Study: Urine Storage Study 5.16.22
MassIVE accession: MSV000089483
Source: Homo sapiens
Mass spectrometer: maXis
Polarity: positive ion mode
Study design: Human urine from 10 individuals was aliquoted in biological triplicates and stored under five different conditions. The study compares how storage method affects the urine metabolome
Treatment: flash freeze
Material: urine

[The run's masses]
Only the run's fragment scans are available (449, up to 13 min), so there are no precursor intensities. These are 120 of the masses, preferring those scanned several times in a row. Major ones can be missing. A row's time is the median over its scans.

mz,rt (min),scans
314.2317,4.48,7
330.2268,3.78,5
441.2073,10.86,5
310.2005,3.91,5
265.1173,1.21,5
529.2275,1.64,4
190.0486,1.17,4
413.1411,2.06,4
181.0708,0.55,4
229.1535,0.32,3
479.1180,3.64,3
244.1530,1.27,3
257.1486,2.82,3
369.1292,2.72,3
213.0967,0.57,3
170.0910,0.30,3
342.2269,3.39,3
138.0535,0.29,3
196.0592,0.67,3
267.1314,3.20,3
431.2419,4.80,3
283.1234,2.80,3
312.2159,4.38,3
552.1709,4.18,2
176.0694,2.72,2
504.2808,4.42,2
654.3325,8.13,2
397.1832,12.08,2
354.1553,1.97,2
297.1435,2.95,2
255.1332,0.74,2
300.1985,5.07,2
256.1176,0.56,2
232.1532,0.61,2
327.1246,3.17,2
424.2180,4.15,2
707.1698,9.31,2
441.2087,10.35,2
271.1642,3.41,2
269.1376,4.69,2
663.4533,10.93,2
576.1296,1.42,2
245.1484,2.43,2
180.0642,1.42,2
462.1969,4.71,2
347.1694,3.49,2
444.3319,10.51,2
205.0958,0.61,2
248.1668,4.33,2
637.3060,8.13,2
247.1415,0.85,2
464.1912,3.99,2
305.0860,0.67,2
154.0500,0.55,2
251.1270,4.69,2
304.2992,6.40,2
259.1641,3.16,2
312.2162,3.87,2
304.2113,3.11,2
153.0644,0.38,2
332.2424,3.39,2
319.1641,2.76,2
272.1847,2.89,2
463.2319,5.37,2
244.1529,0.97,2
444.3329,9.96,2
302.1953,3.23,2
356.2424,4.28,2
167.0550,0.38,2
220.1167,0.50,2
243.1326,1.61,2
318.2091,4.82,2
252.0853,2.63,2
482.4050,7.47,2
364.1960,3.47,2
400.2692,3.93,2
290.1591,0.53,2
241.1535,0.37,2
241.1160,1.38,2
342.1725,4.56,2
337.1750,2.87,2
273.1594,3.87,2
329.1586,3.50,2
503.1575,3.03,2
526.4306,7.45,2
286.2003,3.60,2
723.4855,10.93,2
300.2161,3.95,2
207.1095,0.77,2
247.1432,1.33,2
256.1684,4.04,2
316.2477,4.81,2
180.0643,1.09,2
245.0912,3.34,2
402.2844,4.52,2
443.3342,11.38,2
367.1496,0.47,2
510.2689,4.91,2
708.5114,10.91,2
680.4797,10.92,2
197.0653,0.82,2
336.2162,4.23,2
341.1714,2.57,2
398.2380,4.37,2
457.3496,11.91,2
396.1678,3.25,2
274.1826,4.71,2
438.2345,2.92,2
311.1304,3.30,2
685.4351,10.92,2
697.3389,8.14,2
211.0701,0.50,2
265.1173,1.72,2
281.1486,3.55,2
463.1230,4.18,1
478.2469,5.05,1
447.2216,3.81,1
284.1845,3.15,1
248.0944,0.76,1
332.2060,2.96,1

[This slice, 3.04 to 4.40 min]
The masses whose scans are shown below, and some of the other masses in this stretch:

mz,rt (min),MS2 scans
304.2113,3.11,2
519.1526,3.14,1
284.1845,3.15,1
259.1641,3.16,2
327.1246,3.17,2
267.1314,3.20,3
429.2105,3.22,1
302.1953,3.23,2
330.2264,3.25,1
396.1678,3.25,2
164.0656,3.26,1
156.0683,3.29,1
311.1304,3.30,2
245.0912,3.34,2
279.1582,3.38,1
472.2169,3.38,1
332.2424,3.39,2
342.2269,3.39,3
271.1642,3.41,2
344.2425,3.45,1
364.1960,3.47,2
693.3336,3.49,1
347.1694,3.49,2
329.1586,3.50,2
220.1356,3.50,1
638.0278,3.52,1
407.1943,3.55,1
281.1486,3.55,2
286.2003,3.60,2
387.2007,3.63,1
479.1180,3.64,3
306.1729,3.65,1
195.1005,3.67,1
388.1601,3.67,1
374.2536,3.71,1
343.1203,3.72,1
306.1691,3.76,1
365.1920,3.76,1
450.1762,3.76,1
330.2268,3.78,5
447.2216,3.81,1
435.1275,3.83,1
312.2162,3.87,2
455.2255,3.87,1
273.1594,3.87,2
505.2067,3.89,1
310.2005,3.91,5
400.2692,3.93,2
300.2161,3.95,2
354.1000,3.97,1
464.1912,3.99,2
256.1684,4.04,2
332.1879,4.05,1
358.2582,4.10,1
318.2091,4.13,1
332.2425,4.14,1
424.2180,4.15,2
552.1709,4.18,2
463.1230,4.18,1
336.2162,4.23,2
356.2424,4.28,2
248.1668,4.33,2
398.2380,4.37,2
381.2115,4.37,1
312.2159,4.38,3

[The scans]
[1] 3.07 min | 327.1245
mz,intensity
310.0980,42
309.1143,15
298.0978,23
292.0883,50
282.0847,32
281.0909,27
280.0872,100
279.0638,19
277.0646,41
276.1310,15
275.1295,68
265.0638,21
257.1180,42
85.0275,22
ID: Likely formula C19H19ClN2O ([M+H]+, ion C19H20ClN2O+).

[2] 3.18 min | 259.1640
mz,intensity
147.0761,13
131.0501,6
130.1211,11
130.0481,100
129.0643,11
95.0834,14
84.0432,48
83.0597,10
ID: Tentatively 4-methylhexanoylglutamine, CCC(C)CCC(=O)NC(CCC(N)=O)C(=O)O or a related isomer (C12H22N2O4, [M+H]+). Confidence 0.52.
Peak assignments:
m/z 130.1211 C7H16NO+
m/z 130.0481 C5H8NO3+
m/z 129.0643 C5H9N2O2+
m/z 84.0432 C4H6NO+
m/z 83.0597 C4H7N2+

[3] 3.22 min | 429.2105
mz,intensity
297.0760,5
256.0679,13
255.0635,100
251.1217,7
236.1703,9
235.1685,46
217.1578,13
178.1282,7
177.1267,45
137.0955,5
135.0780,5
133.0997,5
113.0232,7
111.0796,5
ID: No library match. No confident formula. Small ions: 137.0955 C9H13O+, 133.0997 C10H13+, 111.0796 C7H11O+.

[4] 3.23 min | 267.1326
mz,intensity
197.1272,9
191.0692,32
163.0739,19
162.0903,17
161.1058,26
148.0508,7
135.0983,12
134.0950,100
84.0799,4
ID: Best ion formula, uncertain: C13H19N2O4+. The call may need more than this one scan. Confidence 0.65.
Peak assignments:
m/z 197.1272 C10H17N2O2+
m/z 191.0692 C11H11O3+
m/z 163.0739 C10H11O2+
m/z 162.0903 C10H12NO+
m/z 161.1058 C10H13N2+
m/z 134.0950 C9H12N+
m/z 84.0799 C5H10N+
Structure candidates for C13H18N2O4 [M+H]+, most likely first:
0.11 COC(=O)c1cc(NC(CC(C)C)C(=O)O)ccn1
0.09 COC(=O)c1ccc(NC(CC(C)C)C(=O)O)cn1 (in silico)
0.80 none of these

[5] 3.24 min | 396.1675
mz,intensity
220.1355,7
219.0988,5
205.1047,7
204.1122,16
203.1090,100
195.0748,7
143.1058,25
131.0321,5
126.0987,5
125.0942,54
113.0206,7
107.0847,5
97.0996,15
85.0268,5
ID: Best ion formula, uncertain: C16H30NO8S+. Confidence 0.78.
Peak assignments:
m/z 220.1355 C10H22NO2S+
m/z 219.0988 C13H15O3+
m/z 205.1047 C9H17O5+
m/z 203.1090 C10H19O2S+
m/z 143.1058 C8H15O2+
m/z 131.0321 C5H7O4+
m/z 125.0942 C8H13O+
m/z 107.0847 C8H11+
m/z 97.0996 C7H13+
m/z 85.0268 C4H5O2+

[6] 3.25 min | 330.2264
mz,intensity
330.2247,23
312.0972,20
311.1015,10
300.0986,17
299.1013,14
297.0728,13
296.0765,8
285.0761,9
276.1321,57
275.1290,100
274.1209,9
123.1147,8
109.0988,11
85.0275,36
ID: The ion is C17H32NO5+. Some main peaks are unassigned, so the spectrum may be mixed.

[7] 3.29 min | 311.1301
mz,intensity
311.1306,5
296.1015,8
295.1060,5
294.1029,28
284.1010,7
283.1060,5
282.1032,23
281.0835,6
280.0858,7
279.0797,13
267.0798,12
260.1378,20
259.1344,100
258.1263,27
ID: [M+H]+ of C19H19ClN2, probably Desloratadine, Clc1ccc2c(c1)CCc1cccnc1C2=C1CCNCC1. Confidence 0.83. Likely class: Benzazepines.
Peak assignments:
m/z 311.1306 precursor
m/z 294.1029 C19H17ClN+
m/z 282.1032 C18H17ClN+
m/z 280.0858 C18H15ClN+
m/z 279.0797 C18H14ClN+•
m/z 267.0798 C17H14ClN+•
m/z 259.1344 C19H17N+•
Structure candidates for C19H19ClN2 [M+H]+, most likely first:
0.83 Desloratadine, Clc1ccc2c(c1)CCc1cccnc1C2=C1CCNCC1
0.04 Clc1ccc2c(c1)CCc1ccncc1C2=C1CCNCC1
0.13 none of these

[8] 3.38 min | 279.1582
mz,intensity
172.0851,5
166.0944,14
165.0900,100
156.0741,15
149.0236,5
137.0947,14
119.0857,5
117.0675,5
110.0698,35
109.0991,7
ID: Best ion formula, uncertain: C16H23O4+. The call may need more than this one scan. Confidence 0.61.
Peak assignments:
m/z 165.0900 C10H13O2+
m/z 137.0947 C9H13O+
m/z 109.0991 C8H13+
Structure candidates for C16H22O4 [M+H]+, most likely first:
0.15 Dibutyl phthalate, CCCCOC(=O)c1ccccc1C(=O)OCCCC
0.85 none of these

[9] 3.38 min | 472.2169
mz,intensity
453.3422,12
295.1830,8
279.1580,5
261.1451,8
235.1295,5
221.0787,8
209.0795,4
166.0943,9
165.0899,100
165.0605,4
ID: Likely alpha-CEHC glucuronide, Cc1c(C)c2c(c(C)c1OC1OC(C(=O)O)C(O)C(O)C1O)CCC(C)(CCC(=O)O)O2 or a close isomer (C22H30O10, [M+NH4]+). Confidence 0.82.
Peak assignments:
m/z 261.1451 C16H21O3+
m/z 235.1295 C14H19O3+
m/z 221.0787 C12H13O4+
m/z 209.0795 C11H13O4+
m/z 165.0899 C10H13O2+
Structure candidates for C22H30O10 [M+NH4]+, most likely first:
0.17 alpha-CEHC glucuronide, Cc1c(C)c2c(c(C)c1OC1OC(C(=O)O)C(O)C(O)C1O)CCC(C)(CCC(=O)O)O2
0.83 none of these

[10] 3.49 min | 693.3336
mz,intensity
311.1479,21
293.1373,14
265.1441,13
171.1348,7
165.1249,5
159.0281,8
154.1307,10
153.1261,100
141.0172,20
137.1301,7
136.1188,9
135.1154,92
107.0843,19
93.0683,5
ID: Best ion formula, uncertain: C32H53O16+. Confidence 0.80.
Peak assignments:
m/z 165.1249 C11H17O+
m/z 159.0281 C6H7O5+
m/z 153.1261 C10H17O+
m/z 141.0172 C6H5O4+
m/z 137.1301 C10H17+
m/z 135.1154 C10H15+
m/z 107.0843 C8H11+
m/z 93.0683 C7H9+

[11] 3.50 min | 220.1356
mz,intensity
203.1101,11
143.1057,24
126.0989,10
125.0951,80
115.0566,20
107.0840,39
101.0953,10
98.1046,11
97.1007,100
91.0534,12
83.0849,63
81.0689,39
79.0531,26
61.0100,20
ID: Best ion formula, uncertain: C10H22NO2S+. The call may need more than this one scan. Confidence 0.80.
Peak assignments:
m/z 143.1057 C8H15O2+
m/z 125.0951 C8H13O+
m/z 115.0566 C6H11S+
m/z 107.0840 C8H11+
m/z 101.0953 C6H13O+
m/z 97.1007 C7H13+
m/z 91.0534 C7H7+
m/z 83.0849 C6H11+
m/z 81.0689 C6H9+
m/z 79.0531 C6H7+
m/z 61.0100 C2H5S+

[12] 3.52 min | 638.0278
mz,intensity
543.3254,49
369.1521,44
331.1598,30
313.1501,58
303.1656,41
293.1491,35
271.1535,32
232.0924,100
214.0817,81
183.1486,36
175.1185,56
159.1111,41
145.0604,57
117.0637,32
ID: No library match. No confident formula.

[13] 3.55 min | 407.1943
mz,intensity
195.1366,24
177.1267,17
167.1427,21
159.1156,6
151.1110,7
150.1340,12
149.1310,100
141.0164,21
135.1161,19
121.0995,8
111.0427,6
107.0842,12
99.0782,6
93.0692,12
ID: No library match. Candidate ion formulas, none certain: C24H27N2O4+, score 0.11. Small ions: 159.1156 C12H15+, 151.1110 C10H15O+, 149.1310 C11H17+, 135.1161 C10H15+, 121.0995 C9H13+, 107.0842 C8H11+, 93.0692 C7H9+.

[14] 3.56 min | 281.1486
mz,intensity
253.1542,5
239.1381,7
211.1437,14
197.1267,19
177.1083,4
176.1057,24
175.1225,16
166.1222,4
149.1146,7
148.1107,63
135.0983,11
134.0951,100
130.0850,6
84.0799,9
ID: Likely formula C14H20N2O4 ([M+H]+, ion C14H21N2O4+). Confidence 0.83.
Peak assignments:
m/z 239.1381 C12H19N2O3+
m/z 197.1267 C10H17N2O2+
m/z 176.1057 C11H14NO+
m/z 148.1107 C10H14N+
m/z 134.0951 C9H12N+
m/z 130.0850 C6H12NO2+
m/z 84.0799 C5H10N+
Structure candidates for C14H20N2O4 [M+H]+, most likely first:
0.17 CC(=O)NC(CCCCn1c(C)ccc1C=O)C(=O)O (in silico)
0.83 none of these

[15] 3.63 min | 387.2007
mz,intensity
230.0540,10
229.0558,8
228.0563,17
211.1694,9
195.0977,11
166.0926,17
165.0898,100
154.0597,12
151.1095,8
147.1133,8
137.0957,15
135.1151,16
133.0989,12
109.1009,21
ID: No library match. Candidate ion formulas, none certain: C20H27N4O4+, score 0.14. Small ions: 137.0957 C9H13O+, 135.1151 C10H15+, 109.1009 C8H13+.

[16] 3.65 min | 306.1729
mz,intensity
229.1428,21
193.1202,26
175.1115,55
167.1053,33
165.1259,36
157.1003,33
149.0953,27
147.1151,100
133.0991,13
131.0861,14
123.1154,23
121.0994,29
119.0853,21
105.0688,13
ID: Likely formula C14H24O4S ([M+NH4]+, ion C14H28NO4S+). Confidence 0.73.
Peak assignments:
m/z 193.1202 C12H17O2+
m/z 167.1053 C10H15O2+
m/z 165.1259 C11H17O+
m/z 157.1003 C12H13+
m/z 149.0953 C10H13O+
m/z 147.1151 C11H15+
m/z 133.0991 C10H13+
m/z 123.1154 C9H15+
m/z 121.0994 C9H13+
m/z 119.0853 C9H11+
m/z 105.0688 C8H9+

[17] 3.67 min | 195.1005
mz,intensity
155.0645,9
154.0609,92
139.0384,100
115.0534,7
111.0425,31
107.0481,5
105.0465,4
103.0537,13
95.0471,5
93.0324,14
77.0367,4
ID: The ion is C11H15O3+. Confidence 1.00.
Peak assignments:
m/z 154.0609 C8H10O3+•
m/z 139.0384 C7H7O3+
m/z 115.0534 C9H7+
m/z 111.0425 C6H7O2+
m/z 107.0481 C7H7O+
m/z 103.0537 C8H7+
m/z 93.0324 C6H5O+

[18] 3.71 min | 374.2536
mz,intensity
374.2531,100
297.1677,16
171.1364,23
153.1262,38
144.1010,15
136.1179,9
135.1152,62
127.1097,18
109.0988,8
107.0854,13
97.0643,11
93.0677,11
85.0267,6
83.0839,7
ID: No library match. Candidate ion formulas, none certain: C19H36NO6+, score 0.55. If C19H36NO6+: assigned ions: 297.1677 C16H25O5+, 171.1364 C10H19O2+, 153.1262 C10H17O+, 144.1010 C7H14NO2+, 135.1152 C10H15+, 127.1097 C8H15O+, 107.0854 C8H11+, 97.0643 C6H9O+, 85.0267 C4H5O2+, 83.0839 C6H11+.

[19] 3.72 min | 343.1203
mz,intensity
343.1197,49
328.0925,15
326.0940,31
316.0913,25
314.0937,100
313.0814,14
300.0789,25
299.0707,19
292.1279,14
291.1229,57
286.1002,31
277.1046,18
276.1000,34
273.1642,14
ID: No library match. Candidate ion formulas, none certain: C17H19N4O2S+, score 0.47.

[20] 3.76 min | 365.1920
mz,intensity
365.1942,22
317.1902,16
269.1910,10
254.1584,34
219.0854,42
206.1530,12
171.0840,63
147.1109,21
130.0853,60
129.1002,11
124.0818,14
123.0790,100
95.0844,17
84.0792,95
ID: Likely formula C16H32N2O3S2 ([M+H]+, ion C16H33N2O3S2+). Confidence 0.76.
Peak assignments:
m/z 269.1910 C16H29OS+
m/z 219.0854 C10H19OS2+
m/z 206.1530 C13H20NO+
m/z 147.1109 C6H15N2O2+
m/z 130.0853 C6H12NO2+
m/z 129.1002 C6H13N2O+
m/z 123.0790 C8H11O+
m/z 95.0844 C7H11+
m/z 84.0792 C5H10N+
Structure candidates for C16H32N2O3S2 [M+H]+, most likely first:
0.18 CSCCC(CCCCC(=O)NCCCCC(N)C(=O)O)SC (in silico)
0.82 none of these

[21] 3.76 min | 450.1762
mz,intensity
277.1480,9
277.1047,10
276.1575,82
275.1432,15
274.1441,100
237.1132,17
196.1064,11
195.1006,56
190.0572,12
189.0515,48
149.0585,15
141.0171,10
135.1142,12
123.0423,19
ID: Likely formula C22H27NO9 ([M+H]+, ion C22H28NO9+). Confidence 0.76.
Peak assignments:
m/z 277.1047 C15H17O5+
m/z 276.1575 C16H22NO3+
m/z 237.1132 C16H15NO+•
m/z 195.1006 C11H15O3+
m/z 189.0515 C11H9O3+
m/z 149.0585 C9H9O2+
m/z 141.0171 C6H5O4+
m/z 123.0423 C7H7O2+
Structure candidates for C22H27NO9 [M+H]+, most likely first:
0.22 O=C(O)C1OC(Oc2cc(C=CC=CC(=O)N3CCCCC3)ccc2O)C(O)C(O)C1O
0.09 O=C(O)C1OC(Oc2ccc(C=CC=CC(=O)N3CCCCC3)cc2O)C(O)C(O)C1O (in silico)
0.69 none of these

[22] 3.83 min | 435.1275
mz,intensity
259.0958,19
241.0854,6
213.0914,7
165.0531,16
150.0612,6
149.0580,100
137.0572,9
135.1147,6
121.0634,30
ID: Best ion formula, uncertain: C21H23O10+. This scan alone may not settle the call. Confidence 0.84.
Peak assignments:
m/z 165.0531 C9H9O3+
m/z 149.0580 C9H9O2+
m/z 135.1147 C10H15+
m/z 121.0634 C8H9O+
Structure candidates for C21H22O10 [M+H]+, most likely first:
0.13 O=C(CCc1ccccc1O)c1cc(OC2OC(C(=O)O)C(O)C(O)C2O)ccc1O
0.06 O=C(CCc1ccccc1O)c1cc(O)ccc1OC1OC(C(=O)O)C(O)C(O)C1O
0.81 none of these

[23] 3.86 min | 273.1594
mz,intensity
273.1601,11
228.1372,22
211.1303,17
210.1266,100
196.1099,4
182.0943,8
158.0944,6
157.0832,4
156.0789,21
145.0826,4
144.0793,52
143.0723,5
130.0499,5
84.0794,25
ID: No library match. Candidate ion formulas, none certain: C16H21N2O2+, score 0.81. Top candidate: [M+H]+ of C16H20N2O2. If C16H21N2O2+: peaks explained: 228.1372 C15H18NO+, 210.1266 C15H16N+, 196.1099 C14H14N+, 182.0943 C13H12N+, 158.0944 C11H12N+, 156.0789 C11H10N+, 144.0793 C10H10N+, 84.0794 C5H10N+. Losses from the precursor: CH3NO to 228.1372.

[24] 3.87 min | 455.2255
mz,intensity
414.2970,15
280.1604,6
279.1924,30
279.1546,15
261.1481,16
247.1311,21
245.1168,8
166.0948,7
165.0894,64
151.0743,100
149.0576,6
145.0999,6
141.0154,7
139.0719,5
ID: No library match. No confident formula. Losses from the precursor: C6H8O6 to 279.1924. Small ions: 145.0999 C11H13+.

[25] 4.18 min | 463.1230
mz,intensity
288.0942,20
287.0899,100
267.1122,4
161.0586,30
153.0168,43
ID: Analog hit: apigenin-7-O-glucuronide | O=C(O)C1OC(Oc2cc(O)c3c(=O)cc(-c4ccc(O)cc4)oc3c2)C(O)C(O)C1O | [M+H]+ | delta +16.0313 | +CH4. (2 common, 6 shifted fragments) Likely C22H22O11, observed as [M+H]+. The formula is firmer than the structure.
Peak assignments:
m/z 287.0899 C16H15O5+
m/z 161.0586 C10H9O2+
m/z 153.0168 C7H5O4+

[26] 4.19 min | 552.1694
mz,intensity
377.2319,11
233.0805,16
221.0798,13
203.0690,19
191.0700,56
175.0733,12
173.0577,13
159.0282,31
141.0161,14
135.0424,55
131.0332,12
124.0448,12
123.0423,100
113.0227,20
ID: The ion is C25H30NO13+. Confidence 0.99.
Peak assignments:
m/z 233.0805 C16H11NO+•
m/z 221.0798 C12H13O4+
m/z 203.0690 C12H11O3+
m/z 191.0700 C14H9N+•
m/z 175.0733 C11H11O2+
m/z 173.0577 C11H9O2+
m/z 141.0161 C6H5O4+
m/z 135.0424 C8H7O2+
m/z 131.0332 C5H7O4+
m/z 123.0423 C7H7O2+
m/z 113.0227 C5H5O3+

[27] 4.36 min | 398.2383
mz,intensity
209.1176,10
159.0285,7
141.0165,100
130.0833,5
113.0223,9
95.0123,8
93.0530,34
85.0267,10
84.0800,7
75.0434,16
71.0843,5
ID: Likely formula C17H32O9 ([M+NH4]+, ion C17H36NO9+). Confidence 0.98.
Peak assignments:
m/z 209.1176 C15H15N+•
m/z 141.0165 C6H5O4+
m/z 113.0223 C5H5O3+
m/z 95.0123 C5H3O2+
m/z 93.0530 C3H9O3+
m/z 85.0267 C4H5O2+
m/z 75.0434 C3H7O2+
m/z 71.0843 C5H11+

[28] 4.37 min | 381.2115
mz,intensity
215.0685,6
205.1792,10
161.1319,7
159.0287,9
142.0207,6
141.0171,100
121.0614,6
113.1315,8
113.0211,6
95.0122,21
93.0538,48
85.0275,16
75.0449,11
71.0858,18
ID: Appears at about the same time as scan 27, and together they fit one molecule, C17H32O9, as [M+NH4]+ there and [M+H]+ here. That would make the ion C17H33O9+.
Peak assignments:
m/z 141.0171 C6H5O4+
m/z 113.1315 C8H17+
m/z 95.0122 C5H3O2+
m/z 93.0538 C3H9O3+
m/z 85.0275 C4H5O2+
m/z 71.0858 C5H11+

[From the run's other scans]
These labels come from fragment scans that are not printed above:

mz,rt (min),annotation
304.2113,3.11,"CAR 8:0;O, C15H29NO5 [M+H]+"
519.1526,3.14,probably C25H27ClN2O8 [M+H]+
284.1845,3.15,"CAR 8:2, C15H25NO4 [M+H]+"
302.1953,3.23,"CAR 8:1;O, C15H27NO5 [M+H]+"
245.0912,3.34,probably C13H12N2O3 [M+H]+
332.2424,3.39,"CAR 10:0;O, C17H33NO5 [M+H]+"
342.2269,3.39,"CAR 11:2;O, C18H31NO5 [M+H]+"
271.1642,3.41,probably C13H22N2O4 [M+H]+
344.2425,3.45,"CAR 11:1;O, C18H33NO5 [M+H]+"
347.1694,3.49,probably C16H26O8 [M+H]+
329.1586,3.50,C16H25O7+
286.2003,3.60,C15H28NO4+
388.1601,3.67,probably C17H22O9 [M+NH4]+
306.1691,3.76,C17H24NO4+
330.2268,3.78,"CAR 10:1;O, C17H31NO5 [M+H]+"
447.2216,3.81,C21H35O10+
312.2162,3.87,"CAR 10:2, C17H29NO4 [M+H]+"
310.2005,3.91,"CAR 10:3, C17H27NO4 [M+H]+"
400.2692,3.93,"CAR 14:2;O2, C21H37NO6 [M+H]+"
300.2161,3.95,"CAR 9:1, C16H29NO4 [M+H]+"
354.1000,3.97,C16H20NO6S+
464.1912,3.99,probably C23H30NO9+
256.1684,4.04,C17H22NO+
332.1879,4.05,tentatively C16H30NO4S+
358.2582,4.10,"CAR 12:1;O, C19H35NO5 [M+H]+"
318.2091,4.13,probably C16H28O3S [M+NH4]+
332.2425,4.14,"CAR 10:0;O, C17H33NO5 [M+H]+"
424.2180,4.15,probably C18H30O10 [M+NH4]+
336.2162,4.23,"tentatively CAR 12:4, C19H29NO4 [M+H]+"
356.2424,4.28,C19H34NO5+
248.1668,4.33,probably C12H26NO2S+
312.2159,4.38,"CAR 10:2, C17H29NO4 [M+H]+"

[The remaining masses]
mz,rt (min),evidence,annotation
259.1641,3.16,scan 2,"tentatively 4-methylhexanoylglutamine or an isomer, C12H22N2O4 [M+H]+"
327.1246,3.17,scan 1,probably C19H19ClN2O [M+H]+
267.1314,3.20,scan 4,tentatively C13H19N2O4+
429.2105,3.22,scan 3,unknown
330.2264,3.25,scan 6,probably C17H32NO5+ (the spectrum may be mixed)
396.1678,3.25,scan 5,tentatively C16H30NO8S+
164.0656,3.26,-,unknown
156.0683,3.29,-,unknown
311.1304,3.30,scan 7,"likely Desloratadine, C19H19ClN2 [M+H]+"
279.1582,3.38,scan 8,tentatively C16H23O4+
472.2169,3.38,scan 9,"likely alpha-CEHC glucuronide or an isomer, C22H30O10 [M+NH4]+"
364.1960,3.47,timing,probably [M+NH4]+ of the molecule that gives 347.1694 (C16H26O8)
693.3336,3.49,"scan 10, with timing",probably [2M+H]+ of the molecule that gives 347.1694 (C16H26O8)
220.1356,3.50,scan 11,tentatively C10H22NO2S+
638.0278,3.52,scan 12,unknown
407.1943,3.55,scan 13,unknown
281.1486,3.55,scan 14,probably C14H20N2O4 [M+H]+
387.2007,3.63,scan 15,unknown
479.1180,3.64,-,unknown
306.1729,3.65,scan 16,probably C14H24O4S [M+NH4]+
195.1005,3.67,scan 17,C11H15O3+
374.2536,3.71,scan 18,unknown
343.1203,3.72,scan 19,unknown
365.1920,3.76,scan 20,probably C16H32N2O3S2 [M+H]+
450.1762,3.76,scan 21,probably C22H27NO9 [M+H]+
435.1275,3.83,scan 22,tentatively C21H23O10+
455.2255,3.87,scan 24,unknown
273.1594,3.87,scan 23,unknown
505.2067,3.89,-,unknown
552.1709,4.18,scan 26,C25H30NO13+
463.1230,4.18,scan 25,probably C22H22O11 [M+H]+
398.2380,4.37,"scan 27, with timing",probably [M+NH4]+ of the molecule that gives 381.2115 (C17H32O9)
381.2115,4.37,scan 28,probably C17H32O9 [M+H]+

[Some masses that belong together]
- At 3.49 min, 3 masses probably come from one molecule, C16H26O8: 347.1694 [M+H]+, 364.1960 [M+NH4]+ and 693.3336 [2M+H]+.
- At 4.37 min, 2 masses probably come from one molecule, C17H32O9: 381.2115 [M+H]+ and 398.2380 [M+NH4]+.